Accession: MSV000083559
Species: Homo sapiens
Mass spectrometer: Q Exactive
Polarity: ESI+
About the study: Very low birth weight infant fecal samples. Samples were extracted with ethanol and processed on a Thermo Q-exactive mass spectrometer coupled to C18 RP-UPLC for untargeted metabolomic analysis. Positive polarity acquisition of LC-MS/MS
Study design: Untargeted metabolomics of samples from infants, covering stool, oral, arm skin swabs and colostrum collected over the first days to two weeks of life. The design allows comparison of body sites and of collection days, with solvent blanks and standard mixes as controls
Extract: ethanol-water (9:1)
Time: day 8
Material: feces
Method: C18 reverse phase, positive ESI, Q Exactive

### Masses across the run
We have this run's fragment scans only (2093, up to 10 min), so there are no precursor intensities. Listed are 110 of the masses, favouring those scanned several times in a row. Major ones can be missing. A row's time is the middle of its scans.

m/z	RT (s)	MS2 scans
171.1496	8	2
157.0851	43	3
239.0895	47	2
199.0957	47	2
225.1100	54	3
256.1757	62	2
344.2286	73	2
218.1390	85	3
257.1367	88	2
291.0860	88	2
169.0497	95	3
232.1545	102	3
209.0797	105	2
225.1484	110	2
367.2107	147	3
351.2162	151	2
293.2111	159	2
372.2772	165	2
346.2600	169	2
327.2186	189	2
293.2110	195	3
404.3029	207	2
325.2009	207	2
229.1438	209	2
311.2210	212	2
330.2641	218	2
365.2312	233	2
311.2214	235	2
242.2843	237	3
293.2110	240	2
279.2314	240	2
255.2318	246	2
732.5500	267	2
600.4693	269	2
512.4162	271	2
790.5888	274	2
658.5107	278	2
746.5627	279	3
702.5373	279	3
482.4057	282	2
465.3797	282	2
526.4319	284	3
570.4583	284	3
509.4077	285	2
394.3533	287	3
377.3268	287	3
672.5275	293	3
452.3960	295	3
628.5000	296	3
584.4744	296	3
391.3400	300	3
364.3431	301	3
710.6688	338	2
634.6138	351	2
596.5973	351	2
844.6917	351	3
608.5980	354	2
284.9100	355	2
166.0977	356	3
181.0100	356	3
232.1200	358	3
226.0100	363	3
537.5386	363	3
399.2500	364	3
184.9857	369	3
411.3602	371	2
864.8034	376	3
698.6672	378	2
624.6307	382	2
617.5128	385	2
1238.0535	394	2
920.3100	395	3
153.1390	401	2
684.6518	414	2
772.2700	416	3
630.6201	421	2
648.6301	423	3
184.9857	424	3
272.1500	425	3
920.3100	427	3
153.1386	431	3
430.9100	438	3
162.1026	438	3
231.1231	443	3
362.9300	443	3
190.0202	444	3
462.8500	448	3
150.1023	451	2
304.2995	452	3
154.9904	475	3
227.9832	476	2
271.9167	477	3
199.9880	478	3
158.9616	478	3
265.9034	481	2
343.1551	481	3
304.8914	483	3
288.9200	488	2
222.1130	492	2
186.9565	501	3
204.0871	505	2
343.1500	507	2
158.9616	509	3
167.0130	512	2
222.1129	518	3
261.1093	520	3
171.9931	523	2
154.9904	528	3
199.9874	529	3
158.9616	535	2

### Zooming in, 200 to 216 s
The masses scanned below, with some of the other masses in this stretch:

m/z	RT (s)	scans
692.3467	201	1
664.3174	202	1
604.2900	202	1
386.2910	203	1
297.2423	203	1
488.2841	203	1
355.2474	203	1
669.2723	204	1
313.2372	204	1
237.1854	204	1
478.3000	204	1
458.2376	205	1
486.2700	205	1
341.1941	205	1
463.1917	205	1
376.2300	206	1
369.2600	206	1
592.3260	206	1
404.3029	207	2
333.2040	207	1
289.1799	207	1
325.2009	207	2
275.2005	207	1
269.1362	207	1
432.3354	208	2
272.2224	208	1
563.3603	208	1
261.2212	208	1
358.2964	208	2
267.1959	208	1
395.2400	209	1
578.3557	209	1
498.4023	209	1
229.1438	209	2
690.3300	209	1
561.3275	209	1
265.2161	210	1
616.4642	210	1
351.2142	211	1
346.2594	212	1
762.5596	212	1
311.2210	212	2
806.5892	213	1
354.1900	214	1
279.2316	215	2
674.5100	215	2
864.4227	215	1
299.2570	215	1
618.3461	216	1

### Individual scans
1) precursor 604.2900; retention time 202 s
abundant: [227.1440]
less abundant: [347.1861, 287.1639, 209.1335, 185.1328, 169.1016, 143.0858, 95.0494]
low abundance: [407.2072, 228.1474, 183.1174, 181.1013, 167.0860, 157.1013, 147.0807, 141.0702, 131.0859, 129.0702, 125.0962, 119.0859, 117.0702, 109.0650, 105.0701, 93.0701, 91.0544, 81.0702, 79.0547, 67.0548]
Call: Small ions: 169.1016 C13H13+, 157.1013 C12H13+, 143.0858 C11H11+, 141.0702 C11H9+, 131.0859 C10H11+, 129.0702 C10H9+, 119.0859 C9H11+, 117.0702 C9H9+, 105.0701 C8H9+, 93.0701 C7H9+, 91.0544 C7H7+, 81.0702 C6H9+, 79.0547 C6H7+, 67.0548 C5H7+. Formula candidates: C35H42NO8+, score 0.14. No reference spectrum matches.

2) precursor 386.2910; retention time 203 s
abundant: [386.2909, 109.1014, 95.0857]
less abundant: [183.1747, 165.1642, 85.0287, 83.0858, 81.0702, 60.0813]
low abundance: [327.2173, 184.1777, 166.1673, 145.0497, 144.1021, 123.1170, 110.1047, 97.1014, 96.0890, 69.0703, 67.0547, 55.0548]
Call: C21H40NO5+; most likely C21H39NO5 as [M+H]+. No structure assigned. (p = 0.84).
Peak assignments:
- 386.2909 = precursor
- 327.2173 = C18H31O5+ (C3H9N lost)
- 183.1747 = C12H23O+
- 165.1642 = C12H21+
- 145.0497 = C6H9O4+
- 144.1021 = C7H14NO2+
- 123.1170 = C9H15+
- 109.1014 = C8H13+
- 97.1014 = C7H13+
- 95.0857 = C7H11+
- 85.0287 = C4H5O2+
- 83.0858 = C6H11+
- 81.0702 = C6H9+
- 69.0703 = C5H9+
- 67.0547 = C5H7+
- 60.0813 = C3H10N+
- 55.0548 = C4H7+

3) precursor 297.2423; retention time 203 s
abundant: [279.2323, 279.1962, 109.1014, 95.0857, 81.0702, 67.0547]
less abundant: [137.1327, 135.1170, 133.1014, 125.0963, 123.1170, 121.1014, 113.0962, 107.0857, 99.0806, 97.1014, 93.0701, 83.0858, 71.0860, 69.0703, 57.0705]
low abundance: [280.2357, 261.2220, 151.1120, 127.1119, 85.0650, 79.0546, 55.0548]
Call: Tentatively the lipid FA 18:1;O2 (C18H34O4, [M+H-H2O]+). (p = 0.53).
Peak assignments:
- 279.2323 = C18H31O2+ (H2O lost)
- 261.2220 = C18H29O+ (2 H2O lost)
- 151.1120 = C10H15O+
- 137.1327 = C10H17+
- 135.1170 = C10H15+
- 133.1014 = C10H13+
- 127.1119 = C8H15O+
- 125.0963 = C8H13O+
- 123.1170 = C9H15+
- 121.1014 = C9H13+
- 113.0962 = C7H13O+
- 109.1014 = C8H13+
- 107.0857 = C8H11+
- 99.0806 = C6H11O+
- 97.1014 = C7H13+
- 95.0857 = C7H11+
- 93.0701 = C7H9+
- 85.0650 = C5H9O+
- 83.0858 = C6H11+
- 81.0702 = C6H9+
- 79.0546 = C6H7+
- 71.0860 = C5H11+
- 69.0703 = C5H9+
- 67.0547 = C5H7+
- 57.0705 = C4H9+
- 55.0548 = C4H7+

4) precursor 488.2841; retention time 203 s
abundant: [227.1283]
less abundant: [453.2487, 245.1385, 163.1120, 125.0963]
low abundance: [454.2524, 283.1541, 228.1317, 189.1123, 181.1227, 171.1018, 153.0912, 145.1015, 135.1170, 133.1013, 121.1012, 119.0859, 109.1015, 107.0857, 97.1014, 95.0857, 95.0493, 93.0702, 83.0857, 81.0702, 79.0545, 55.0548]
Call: Tentative composition C24H42NO9+. Another ion of the same compound would help confirm this. (p = 0.62).
Peak assignments:
- 453.2487 = C24H37O8+ (H2O + NH3 lost)
- 283.1541 = C15H23O5+
- 245.1385 = C12H21O5+
- 227.1283 = C12H19O4+
- 189.1123 = C9H17O4+
- 181.1227 = C11H17O2+
- 171.1018 = C9H15O3+
- 163.1120 = C11H15O+
- 145.1015 = C11H13+
- 135.1170 = C10H15+
- 125.0963 = C8H13O+
- 121.1012 = C9H13+
- 119.0859 = C9H11+
- 109.1015 = C8H13+
- 107.0857 = C8H11+
- 97.1014 = C7H13+
- 95.0857 = C7H11+
- 93.0702 = C7H9+
- 83.0857 = C6H11+
- 81.0702 = C6H9+

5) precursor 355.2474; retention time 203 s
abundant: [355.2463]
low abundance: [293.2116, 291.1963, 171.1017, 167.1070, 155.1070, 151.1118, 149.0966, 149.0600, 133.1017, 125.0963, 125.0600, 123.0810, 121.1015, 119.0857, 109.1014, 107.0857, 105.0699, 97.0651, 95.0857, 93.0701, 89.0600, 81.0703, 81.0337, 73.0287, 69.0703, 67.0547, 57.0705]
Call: Tentative composition C20H35O5+. This scan alone may not settle the call. (p = 0.69).
Peak assignments:
- 355.2463 = precursor
- 293.2116 = C18H29O3+ (C2H6O2 lost)
- 291.1963 = C18H27O3+
- 171.1017 = C9H15O3+
- 167.1070 = C10H15O2+
- 155.1070 = C9H15O2+
- 151.1118 = C10H15O+
- 149.0966 = C10H13O+
- 149.0600 = C9H9O2+
- 133.1017 = C10H13+
- 125.0963 = C8H13O+
- 125.0600 = C7H9O2+
- 123.0810 = C8H11O+
- 121.1015 = C9H13+
- 119.0857 = C9H11+
- 109.1014 = C8H13+
- 107.0857 = C8H11+
- 105.0699 = C8H9+
- 97.0651 = C6H9O+
- 95.0857 = C7H11+
- 93.0701 = C7H9+
- 81.0703 = C6H9+
- 81.0337 = C5H5O+
- 73.0287 = C3H5O2+
- 69.0703 = C5H9+
- 67.0547 = C5H7+
- 57.0705 = C4H9+

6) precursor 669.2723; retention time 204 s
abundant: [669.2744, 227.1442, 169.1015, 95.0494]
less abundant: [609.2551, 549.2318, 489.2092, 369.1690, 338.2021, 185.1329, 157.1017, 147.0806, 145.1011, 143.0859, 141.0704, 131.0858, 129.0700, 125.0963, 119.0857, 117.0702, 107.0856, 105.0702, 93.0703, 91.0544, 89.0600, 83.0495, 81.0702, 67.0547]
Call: C30H46NaO15+; most likely C30H46O15 as [M+Na]+. No structure assigned. Another ion of the same compound would help confirm this. (p = 0.84).
Peak assignments:
- 669.2744 = precursor
- 489.2092 = C24H34NaO9+
- 369.1690 = C20H26NaO5+
- 227.1442 = C16H19O+
- 185.1329 = C14H17+
- 169.1015 = C13H13+
- 157.1017 = C12H13+
- 147.0806 = C10H11O+
- 145.1011 = C11H13+
- 143.0859 = C11H11+
- 141.0704 = C11H9+
- 131.0858 = C10H11+
- 129.0700 = C10H9+
- 125.0963 = C8H13O+
- 119.0857 = C9H11+
- 117.0702 = C9H9+
- 107.0856 = C8H11+
- 105.0702 = C8H9+
- 95.0494 = C6H7O+
- 93.0703 = C7H9+
- 91.0544 = C7H7+
- 89.0600 = C4H9O2+
- 83.0495 = C5H7O+
- 81.0702 = C6H9+
- 67.0547 = C5H7+

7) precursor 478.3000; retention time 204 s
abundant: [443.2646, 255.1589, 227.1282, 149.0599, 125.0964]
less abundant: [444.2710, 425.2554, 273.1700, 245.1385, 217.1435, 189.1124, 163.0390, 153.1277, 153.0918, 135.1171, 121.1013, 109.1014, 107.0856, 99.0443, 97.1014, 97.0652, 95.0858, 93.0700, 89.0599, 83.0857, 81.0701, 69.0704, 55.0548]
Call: Tentative composition C23H44NO9+.
Peak assignments:
- 443.2646 = C23H39O8+ (H2O + NH3 lost)
- 425.2554 = C23H37O7+ (2 H2O + NH3 lost)
- 273.1700 = C14H25O5+
- 255.1589 = C14H23O4+
- 245.1385 = C12H21O5+
- 227.1282 = C12H19O4+
- 217.1435 = C11H21O4+
- 189.1124 = C9H17O4+
- 163.0390 = C9H7O3+
- 153.1277 = C10H17O+
- 153.0918 = C9H13O2+
- 149.0599 = C9H9O2+
- 135.1171 = C10H15+
- 125.0964 = C8H13O+
- 121.1013 = C9H13+
- 109.1014 = C8H13+
- 107.0856 = C8H11+
- 99.0443 = C5H7O2+
- 97.1014 = C7H13+
- 97.0652 = C6H9O+
- 95.0858 = C7H11+
- 93.0700 = C7H9+
- 89.0599 = C4H9O2+
- 83.0857 = C6H11+
- 81.0701 = C6H9+
- 69.0704 = C5H9+
- 55.0548 = C4H7+

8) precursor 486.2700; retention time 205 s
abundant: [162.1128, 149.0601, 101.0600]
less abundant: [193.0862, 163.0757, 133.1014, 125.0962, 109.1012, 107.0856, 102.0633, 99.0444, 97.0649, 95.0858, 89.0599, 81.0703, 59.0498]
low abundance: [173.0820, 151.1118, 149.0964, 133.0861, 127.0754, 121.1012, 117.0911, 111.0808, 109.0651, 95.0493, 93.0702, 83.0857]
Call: Small ions: 133.1014 C10H13+, 121.1012 C9H13+, 109.1012 C8H13+, 107.0856 C8H11+, 95.0858 C7H11+, 93.0702 C7H9+, 89.0599 C4H9O2+, 83.0857 C6H11+, 81.0703 C6H9+, 59.0498 C3H7O+. Commonly read as 89.0599 (polyethylene glycol unit), though other structures fit. Formula candidates: C24H40NO9+, score 0.40. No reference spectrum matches.

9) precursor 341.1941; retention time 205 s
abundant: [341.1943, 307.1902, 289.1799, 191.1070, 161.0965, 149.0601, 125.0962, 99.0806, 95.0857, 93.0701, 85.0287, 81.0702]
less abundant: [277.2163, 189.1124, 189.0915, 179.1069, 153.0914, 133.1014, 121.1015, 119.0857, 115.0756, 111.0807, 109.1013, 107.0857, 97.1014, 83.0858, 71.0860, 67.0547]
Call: Tentative composition C18H29O6+. This scan alone may not settle the call. (p = 0.85).
Peak assignments:
- 341.1943 = precursor
- 191.1070 = C12H15O2+
- 189.1124 = C9H17O4+
- 179.1069 = C11H15O2+
- 161.0965 = C11H13O+
- 153.0914 = C9H13O2+
- 149.0601 = C9H9O2+
- 133.1014 = C10H13+
- 125.0962 = C8H13O+
- 121.1015 = C9H13+
- 119.0857 = C9H11+
- 115.0756 = C6H11O2+
- 111.0807 = C7H11O+
- 109.1013 = C8H13+
- 107.0857 = C8H11+
- 99.0806 = C6H11O+
- 97.1014 = C7H13+
- 95.0857 = C7H11+
- 93.0701 = C7H9+
- 85.0287 = C4H5O2+
- 83.0858 = C6H11+
- 81.0702 = C6H9+
- 71.0860 = C5H11+
- 67.0547 = C5H7+

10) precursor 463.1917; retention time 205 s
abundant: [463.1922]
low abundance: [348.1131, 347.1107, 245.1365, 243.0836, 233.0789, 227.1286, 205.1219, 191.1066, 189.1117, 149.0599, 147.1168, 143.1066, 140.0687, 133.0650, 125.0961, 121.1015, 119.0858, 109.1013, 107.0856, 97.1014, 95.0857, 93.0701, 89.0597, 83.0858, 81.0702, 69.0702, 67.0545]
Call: Tentative composition C22H32NaO9+. This scan alone may not settle the call. (p = 0.83).
Peak assignments:
- 463.1922 = precursor
- 347.1107 = C16H20NaO7+
- 245.1365 = C10H22NaO5+
- 243.0836 = C9H16NaO6+
- 233.0789 = C11H14NaO4+
- 227.1286 = C12H19O4+
- 205.1219 = C13H17O2+
- 191.1066 = C12H15O2+
- 189.1117 = C9H17O4+
- 149.0599 = C9H9O2+
- 147.1168 = C11H15+
- 143.1066 = C8H15O2+
- 133.0650 = C9H9O+
- 125.0961 = C8H13O+
- 121.1015 = C9H13+
- 119.0858 = C9H11+
- 109.1013 = C8H13+
- 107.0856 = C8H11+
- 97.1014 = C7H13+
- 95.0857 = C7H11+
- 93.0701 = C7H9+
- 89.0597 = C4H9O2+
- 83.0858 = C6H11+
- 81.0702 = C6H9+
- 69.0702 = C5H9+
- 67.0545 = C5H7+

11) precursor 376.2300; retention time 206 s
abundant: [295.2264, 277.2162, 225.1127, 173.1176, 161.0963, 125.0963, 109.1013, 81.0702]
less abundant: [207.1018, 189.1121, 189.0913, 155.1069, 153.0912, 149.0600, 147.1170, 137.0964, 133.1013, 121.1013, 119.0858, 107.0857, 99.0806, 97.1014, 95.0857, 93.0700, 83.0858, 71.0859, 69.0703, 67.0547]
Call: C18H34NO7+; most likely C18H30O7 as [M+NH4]+. No structure assigned. (p = 0.74).
Peak assignments:
- 189.1121 = C9H17O4+
- 189.0913 = C12H13O2+
- 173.1176 = C9H17O3+
- 161.0963 = C11H13O+
- 155.1069 = C9H15O2+
- 153.0912 = C9H13O2+
- 149.0600 = C9H9O2+
- 147.1170 = C11H15+
- 137.0964 = C9H13O+
- 133.1013 = C10H13+
- 125.0963 = C8H13O+
- 121.1013 = C9H13+
- 119.0858 = C9H11+
- 109.1013 = C8H13+
- 107.0857 = C8H11+
- 99.0806 = C6H11O+
- 97.1014 = C7H13+
- 95.0857 = C7H11+
- 93.0700 = C7H9+
- 83.0858 = C6H11+
- 81.0702 = C6H9+
- 71.0859 = C5H11+
- 69.0703 = C5H9+
- 67.0547 = C5H7+

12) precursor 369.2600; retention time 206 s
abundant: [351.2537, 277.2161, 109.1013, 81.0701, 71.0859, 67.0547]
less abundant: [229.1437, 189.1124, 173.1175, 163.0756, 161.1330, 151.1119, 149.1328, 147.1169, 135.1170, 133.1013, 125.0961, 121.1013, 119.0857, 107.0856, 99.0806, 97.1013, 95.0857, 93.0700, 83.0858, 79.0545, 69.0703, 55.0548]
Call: Small ions: 161.1330 C12H17+, 149.1328 C11H17+, 147.1169 C11H15+, 135.1170 C10H15+, 133.1013 C10H13+, 121.1013 C9H13+, 119.0857 C9H11+, 109.1013 C8H13+, 107.0856 C8H11+, 97.1013 C7H13+, 95.0857 C7H11+, 93.0700 C7H9+, 83.0858 C6H11+, 81.0701 C6H9+, 79.0545 C6H7+, 71.0859 C5H11+, 69.0703 C5H9+, 67.0547 C5H7+, 55.0548 C4H7+. Formula: undetermined. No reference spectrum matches. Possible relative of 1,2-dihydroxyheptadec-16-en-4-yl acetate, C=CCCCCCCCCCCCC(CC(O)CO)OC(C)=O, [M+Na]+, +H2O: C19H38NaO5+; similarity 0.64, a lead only.

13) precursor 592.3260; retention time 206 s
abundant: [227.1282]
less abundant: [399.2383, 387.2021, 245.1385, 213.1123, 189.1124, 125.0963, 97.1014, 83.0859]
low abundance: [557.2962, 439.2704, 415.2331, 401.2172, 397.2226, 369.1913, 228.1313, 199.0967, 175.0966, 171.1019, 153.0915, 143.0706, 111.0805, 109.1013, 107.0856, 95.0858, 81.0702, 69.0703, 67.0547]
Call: Small ions: 109.1013 C8H13+, 107.0856 C8H11+, 97.1014 C7H13+, 95.0858 C7H11+, 83.0859 C6H11+, 81.0702 C6H9+, 69.0703 C5H9+, 67.0547 C5H7+. Formula candidates: C28H51NO10P+, score 0.20; C35H46NO7+, score 0.13. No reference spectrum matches.

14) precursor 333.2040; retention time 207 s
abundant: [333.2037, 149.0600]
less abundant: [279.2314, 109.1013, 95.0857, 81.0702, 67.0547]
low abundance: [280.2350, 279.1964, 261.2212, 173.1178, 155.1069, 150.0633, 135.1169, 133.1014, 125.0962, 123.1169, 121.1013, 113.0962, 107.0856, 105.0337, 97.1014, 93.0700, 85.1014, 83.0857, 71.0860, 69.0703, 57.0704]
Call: Tentative composition C18H30NaO4+. (p = 0.56).
Peak assignments:
- 333.2037 = precursor
- 279.1964 = C17H27O3+ (CH3NaO lost)
- 173.1178 = C9H17O3+
- 155.1069 = C9H15O2+
- 149.0600 = C9H9O2+
- 135.1169 = C10H15+
- 133.1014 = C10H13+
- 125.0962 = C8H13O+
- 123.1169 = C9H15+
- 121.1013 = C9H13+
- 113.0962 = C7H13O+
- 109.1013 = C8H13+
- 107.0856 = C8H11+
- 105.0337 = C7H5O+
- 97.1014 = C7H13+
- 95.0857 = C7H11+
- 93.0700 = C7H9+
- 85.1014 = C6H13+
- 83.0857 = C6H11+
- 81.0702 = C6H9+
- 71.0860 = C5H11+
- 69.0703 = C5H9+
- 67.0547 = C5H7+
- 57.0704 = C4H9+

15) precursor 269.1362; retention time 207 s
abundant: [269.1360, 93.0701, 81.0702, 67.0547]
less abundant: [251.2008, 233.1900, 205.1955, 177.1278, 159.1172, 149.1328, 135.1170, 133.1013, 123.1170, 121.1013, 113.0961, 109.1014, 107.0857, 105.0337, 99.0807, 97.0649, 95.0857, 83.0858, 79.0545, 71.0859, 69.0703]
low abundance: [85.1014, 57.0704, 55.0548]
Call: Small ions: 159.1172 C12H15+, 133.1013 C10H13+, 123.1170 C9H15+, 109.1014 C8H13+, 107.0857 C8H11+, 95.0857 C7H11+, 93.0701 C7H9+, 85.1014 C6H13+, 83.0858 C6H11+, 81.0702 C6H9+, 79.0545 C6H7+, 71.0859 C5H11+, 69.0703 C5H9+, 67.0547 C5H7+, 57.0704 C4H9+, 55.0548 C4H7+. Formula candidates: C18H21S+, score 0.13. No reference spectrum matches.

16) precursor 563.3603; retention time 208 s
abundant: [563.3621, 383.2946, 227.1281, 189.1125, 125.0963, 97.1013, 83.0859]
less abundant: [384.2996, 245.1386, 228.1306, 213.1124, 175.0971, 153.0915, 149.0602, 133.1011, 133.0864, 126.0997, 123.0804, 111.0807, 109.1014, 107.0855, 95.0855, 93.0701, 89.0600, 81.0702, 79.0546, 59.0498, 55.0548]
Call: Precursor loses C6H12O6 to 383.2946. Small ions: 133.1011 C10H13+, 109.1014 C8H13+, 107.0855 C8H11+, 97.1013 C7H13+, 95.0855 C7H11+, 93.0701 C7H9+, 89.0600 C4H9O2+, 83.0859 C6H11+, 81.0702 C6H9+, 79.0546 C6H7+, 59.0498 C3H7O+, 55.0548 C4H7+. Commonly read as 89.0600 (polyethylene glycol unit), though other structures fit. Formula candidates: C32H51O8+, score 0.23. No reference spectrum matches.

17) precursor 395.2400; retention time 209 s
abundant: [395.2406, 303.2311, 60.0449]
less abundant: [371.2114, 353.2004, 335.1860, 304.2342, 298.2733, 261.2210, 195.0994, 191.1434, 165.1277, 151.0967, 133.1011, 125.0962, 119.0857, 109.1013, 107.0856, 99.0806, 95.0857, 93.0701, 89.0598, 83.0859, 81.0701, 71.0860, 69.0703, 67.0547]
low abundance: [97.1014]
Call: Tentative composition C22H35O6+. This scan alone may not settle the call. (p = 0.70).
Peak assignments:
- 395.2406 = precursor
- 335.1860 = C19H27O5+ (C3H8O lost)
- 303.2311 = C20H31O2+ (C2H4O4 lost)
- 261.2210 = C18H29O+
- 191.1434 = C13H19O+
- 165.1277 = C11H17O+
- 151.0967 = C6H15O4+
- 133.1011 = C10H13+
- 125.0962 = C8H13O+
- 119.0857 = C9H11+
- 109.1013 = C8H13+
- 107.0856 = C8H11+
- 99.0806 = C6H11O+
- 97.1014 = C7H13+
- 95.0857 = C7H11+
- 93.0701 = C7H9+
- 83.0859 = C6H11+
- 81.0701 = C6H9+
- 71.0860 = C5H11+
- 69.0703 = C5H9+
- 67.0547 = C5H7+

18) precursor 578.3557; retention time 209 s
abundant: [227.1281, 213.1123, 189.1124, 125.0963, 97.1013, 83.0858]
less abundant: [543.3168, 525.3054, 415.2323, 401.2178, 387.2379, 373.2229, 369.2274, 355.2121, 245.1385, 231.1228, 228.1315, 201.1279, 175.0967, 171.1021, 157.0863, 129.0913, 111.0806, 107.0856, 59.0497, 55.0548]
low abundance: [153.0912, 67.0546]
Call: Tentative composition C28H52NO11+.
Peak assignments:
- 543.3168 = C28H47O10+ (H2O + NH3 lost)
- 525.3054 = C28H45O9+ (2 H2O + NH3 lost)
- 415.2323 = C21H35O8+
- 401.2178 = C20H33O8+
- 387.2379 = C20H35O7+
- 373.2229 = C19H33O7+
- 369.2274 = C20H33O6+
- 355.2121 = C19H31O6+
- 245.1385 = C12H21O5+
- 231.1228 = C11H19O5+
- 227.1281 = C12H19O4+
- 213.1123 = C11H17O4+
- 201.1279 = C14H17O+
- 189.1124 = C9H17O4+
- 175.0967 = C8H15O4+
- 171.1021 = C9H15O3+
- 157.0863 = C8H13O3+
- 153.0912 = C9H13O2+
- 129.0913 = C7H13O2+
- 125.0963 = C8H13O+
- 111.0806 = C7H11O+
- 107.0856 = C8H11+
- 97.1013 = C7H13+
- 83.0858 = C6H11+
- 67.0546 = C5H7+
- 59.0497 = C3H7O+
- 55.0548 = C4H7+

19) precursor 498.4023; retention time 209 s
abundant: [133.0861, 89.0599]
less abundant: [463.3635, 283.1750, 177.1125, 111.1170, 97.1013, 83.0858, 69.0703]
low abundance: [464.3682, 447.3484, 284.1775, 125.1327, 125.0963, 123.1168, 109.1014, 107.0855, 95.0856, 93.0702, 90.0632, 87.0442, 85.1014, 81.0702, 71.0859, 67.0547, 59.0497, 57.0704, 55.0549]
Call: C25H56NO8+; most likely C25H52O8 as [M+NH4]+. No structure assigned. (p = 0.88).
Peak assignments:
- 463.3635 = C25H51O7+ (H2O + NH3 lost)
- 283.1750 = C12H27O7+
- 177.1125 = C8H17O4+
- 133.0861 = C6H13O3+
- 125.1327 = C9H17+
- 125.0963 = C8H13O+
- 123.1168 = C9H15+
- 111.1170 = C8H15+
- 109.1014 = C8H13+
- 107.0855 = C8H11+
- 97.1013 = C7H13+
- 95.0856 = C7H11+
- 93.0702 = C7H9+
- 89.0599 = C4H9O2+
- 87.0442 = C4H7O2+
- 85.1014 = C6H13+
- 83.0858 = C6H11+
- 81.0702 = C6H9+
- 71.0859 = C5H11+
- 69.0703 = C5H9+
- 67.0547 = C5H7+
- 59.0497 = C3H7O+
- 57.0704 = C4H9+
- 55.0549 = C4H7+
Structure candidates for C25H52O8 [M+NH4]+, most likely first:
- CCCCCCCCCCCC(O)COCCOCCOCCOCCOCCOCCO (in silico) (0.10)
- CCCCCCCCCCCOCCOCCOCCOCCOCCOCCOCCO (0.04)
- something else (0.86)

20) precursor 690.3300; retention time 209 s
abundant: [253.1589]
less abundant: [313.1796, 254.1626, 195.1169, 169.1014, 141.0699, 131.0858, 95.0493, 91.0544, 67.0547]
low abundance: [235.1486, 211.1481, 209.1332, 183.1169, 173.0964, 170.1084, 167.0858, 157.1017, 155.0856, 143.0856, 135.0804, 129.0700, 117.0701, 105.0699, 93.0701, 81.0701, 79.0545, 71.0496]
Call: C32H52NO15+; most likely C32H48O15 as [M+NH4]+. No structure assigned. (p = 0.82).
Peak assignments:
- 313.1796 = C20H25O3+
- 253.1589 = C18H21O+
- 235.1486 = C18H19+
- 211.1481 = C16H19+
- 209.1332 = C16H17+
- 195.1169 = C15H15+
- 183.1169 = C14H15+
- 173.0964 = C12H13O+
- 169.1014 = C13H13+
- 167.0858 = C13H11+
- 157.1017 = C12H13+
- 155.0856 = C12H11+
- 143.0856 = C11H11+
- 141.0699 = C11H9+
- 135.0804 = C9H11O+
- 131.0858 = C10H11+
- 129.0700 = C10H9+
- 117.0701 = C9H9+
- 105.0699 = C8H9+
- 95.0493 = C6H7O+
- 93.0701 = C7H9+
- 91.0544 = C7H7+
- 81.0701 = C6H9+
- 79.0545 = C6H7+
- 71.0496 = C4H7O+
- 67.0547 = C5H7+

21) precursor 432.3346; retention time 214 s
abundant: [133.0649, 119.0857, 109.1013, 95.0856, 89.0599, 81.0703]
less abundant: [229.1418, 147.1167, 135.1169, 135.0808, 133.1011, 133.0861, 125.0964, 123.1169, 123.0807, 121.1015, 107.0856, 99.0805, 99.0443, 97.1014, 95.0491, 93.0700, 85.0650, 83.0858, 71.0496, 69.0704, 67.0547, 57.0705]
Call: Small ions: 147.1167 C11H15+, 135.1169 C10H15+, 133.1011 C10H13+, 123.1169 C9H15+, 121.1015 C9H13+, 119.0857 C9H11+, 109.1013 C8H13+, 107.0856 C8H11+, 97.1014 C7H13+, 95.0856 C7H11+, 93.0700 C7H9+, 89.0599 C4H9O2+, 83.0858 C6H11+, 81.0703 C6H9+, 69.0704 C5H9+, 67.0547 C5H7+, 57.0705 C4H9+. Commonly read as 89.0599 (polyethylene glycol unit), though other structures fit. Formula candidates: C23H46NO6+, score 0.28. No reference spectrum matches. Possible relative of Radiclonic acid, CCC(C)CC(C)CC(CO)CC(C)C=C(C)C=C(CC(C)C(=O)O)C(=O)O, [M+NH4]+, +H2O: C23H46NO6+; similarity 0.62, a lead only.

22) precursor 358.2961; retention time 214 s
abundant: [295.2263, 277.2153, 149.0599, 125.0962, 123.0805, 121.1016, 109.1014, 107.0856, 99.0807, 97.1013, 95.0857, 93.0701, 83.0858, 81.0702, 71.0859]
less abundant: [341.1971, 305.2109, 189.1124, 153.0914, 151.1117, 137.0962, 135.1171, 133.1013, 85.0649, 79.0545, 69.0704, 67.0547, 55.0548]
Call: Tentative composition C20H40NO4+. (p = 0.82).
Peak assignments:
- 295.2263 = C18H31O3+
- 277.2153 = C18H29O2+
- 189.1124 = C9H17O4+
- 153.0914 = C9H13O2+
- 151.1117 = C10H15O+
- 149.0599 = C9H9O2+
- 137.0962 = C9H13O+
- 135.1171 = C10H15+
- 133.1013 = C10H13+
- 125.0962 = C8H13O+
- 123.0805 = C8H11O+
- 121.1016 = C9H13+
- 109.1014 = C8H13+
- 107.0856 = C8H11+
- 99.0807 = C6H11O+
- 97.1013 = C7H13+
- 95.0857 = C7H11+
- 93.0701 = C7H9+
- 85.0649 = C5H9O+
- 83.0858 = C6H11+
- 81.0702 = C6H9+
- 79.0545 = C6H7+
- 71.0859 = C5H11+
- 69.0704 = C5H9+
- 67.0547 = C5H7+
- 55.0548 = C4H7+

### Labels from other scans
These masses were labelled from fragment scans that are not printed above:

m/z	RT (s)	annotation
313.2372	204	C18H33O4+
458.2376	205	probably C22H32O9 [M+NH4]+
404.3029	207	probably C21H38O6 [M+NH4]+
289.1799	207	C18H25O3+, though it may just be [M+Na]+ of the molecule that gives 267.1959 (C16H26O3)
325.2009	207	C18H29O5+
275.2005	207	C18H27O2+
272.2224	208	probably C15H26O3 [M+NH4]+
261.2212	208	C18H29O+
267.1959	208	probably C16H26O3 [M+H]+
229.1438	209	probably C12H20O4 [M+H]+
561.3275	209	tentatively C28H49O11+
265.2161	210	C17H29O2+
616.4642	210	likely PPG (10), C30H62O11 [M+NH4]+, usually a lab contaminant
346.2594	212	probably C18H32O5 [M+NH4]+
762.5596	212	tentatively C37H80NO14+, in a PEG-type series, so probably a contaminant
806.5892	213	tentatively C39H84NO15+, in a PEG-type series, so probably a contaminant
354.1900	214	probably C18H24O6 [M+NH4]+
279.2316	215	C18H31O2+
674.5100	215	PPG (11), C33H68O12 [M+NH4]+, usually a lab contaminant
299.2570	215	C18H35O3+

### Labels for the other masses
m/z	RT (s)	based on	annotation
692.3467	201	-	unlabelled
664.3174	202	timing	probably [M+NH4]+ of the molecule that gives 669.2723 (C30H46O15)
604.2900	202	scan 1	unlabelled
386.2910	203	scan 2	probably C21H39NO5 [M+H]+
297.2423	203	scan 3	tentatively FA 18:1;O2, C18H34O4 [M+H-H2O]+
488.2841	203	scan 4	tentatively C24H42NO9+
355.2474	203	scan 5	tentatively C20H35O5+
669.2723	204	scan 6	probably C30H46O15 [M+Na]+
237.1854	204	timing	probably [M+H-H2O]+ of the molecule that gives 272.2224 (C15H26O3)
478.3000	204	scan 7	tentatively C23H44NO9+
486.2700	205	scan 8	unlabelled
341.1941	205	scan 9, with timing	probably [M+H-H2O]+ of the molecule that gives 376.2300 (C18H30O7)
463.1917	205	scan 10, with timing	probably [M+Na]+ of the molecule that gives 458.2376 (C22H32O9)
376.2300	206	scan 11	probably C18H30O7 [M+NH4]+
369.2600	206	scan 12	unlabelled
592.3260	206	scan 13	unlabelled
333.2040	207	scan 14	tentatively C18H30NaO4+
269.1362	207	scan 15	unlabelled
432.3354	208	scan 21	unlabelled
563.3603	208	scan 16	unlabelled
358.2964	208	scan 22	tentatively C20H40NO4+
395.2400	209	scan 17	tentatively C22H35O6+
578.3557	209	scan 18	tentatively C28H52NO11+
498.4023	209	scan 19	probably C25H52O8 [M+NH4]+, in a PEG-type series, so probably a contaminant
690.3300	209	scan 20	probably C32H48O15 [M+NH4]+
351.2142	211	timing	probably [M+Na]+ of the molecule that gives 346.2594 (C18H32O5)
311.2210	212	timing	probably [M+H-H2O]+ of the molecule that gives 346.2594 (C18H32O5)
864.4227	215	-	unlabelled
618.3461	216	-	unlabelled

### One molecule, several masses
- At 204 s, 2 masses probably come from one molecule, C30H46O15: 669.2723 [M+Na]+ and 664.3174 [M+NH4]+.
- At 205 s, 2 masses probably come from one molecule, C22H32O9: 458.2376 [M+NH4]+ and 463.1917 [M+Na]+.
- At 206 s, 2 masses probably come from one molecule, C18H30O7: 376.2300 [M+NH4]+ and 341.1941 [M+H-H2O]+.
- At 208 s, 2 masses probably come from one molecule, C15H26O3: 272.2224 [M+NH4]+ and 237.1854 [M+H-H2O]+.
- At 212 s, 3 masses probably come from one molecule, C18H32O5: 346.2594 [M+NH4]+, 351.2142 [M+Na]+ and 311.2210 [M+H-H2O]+.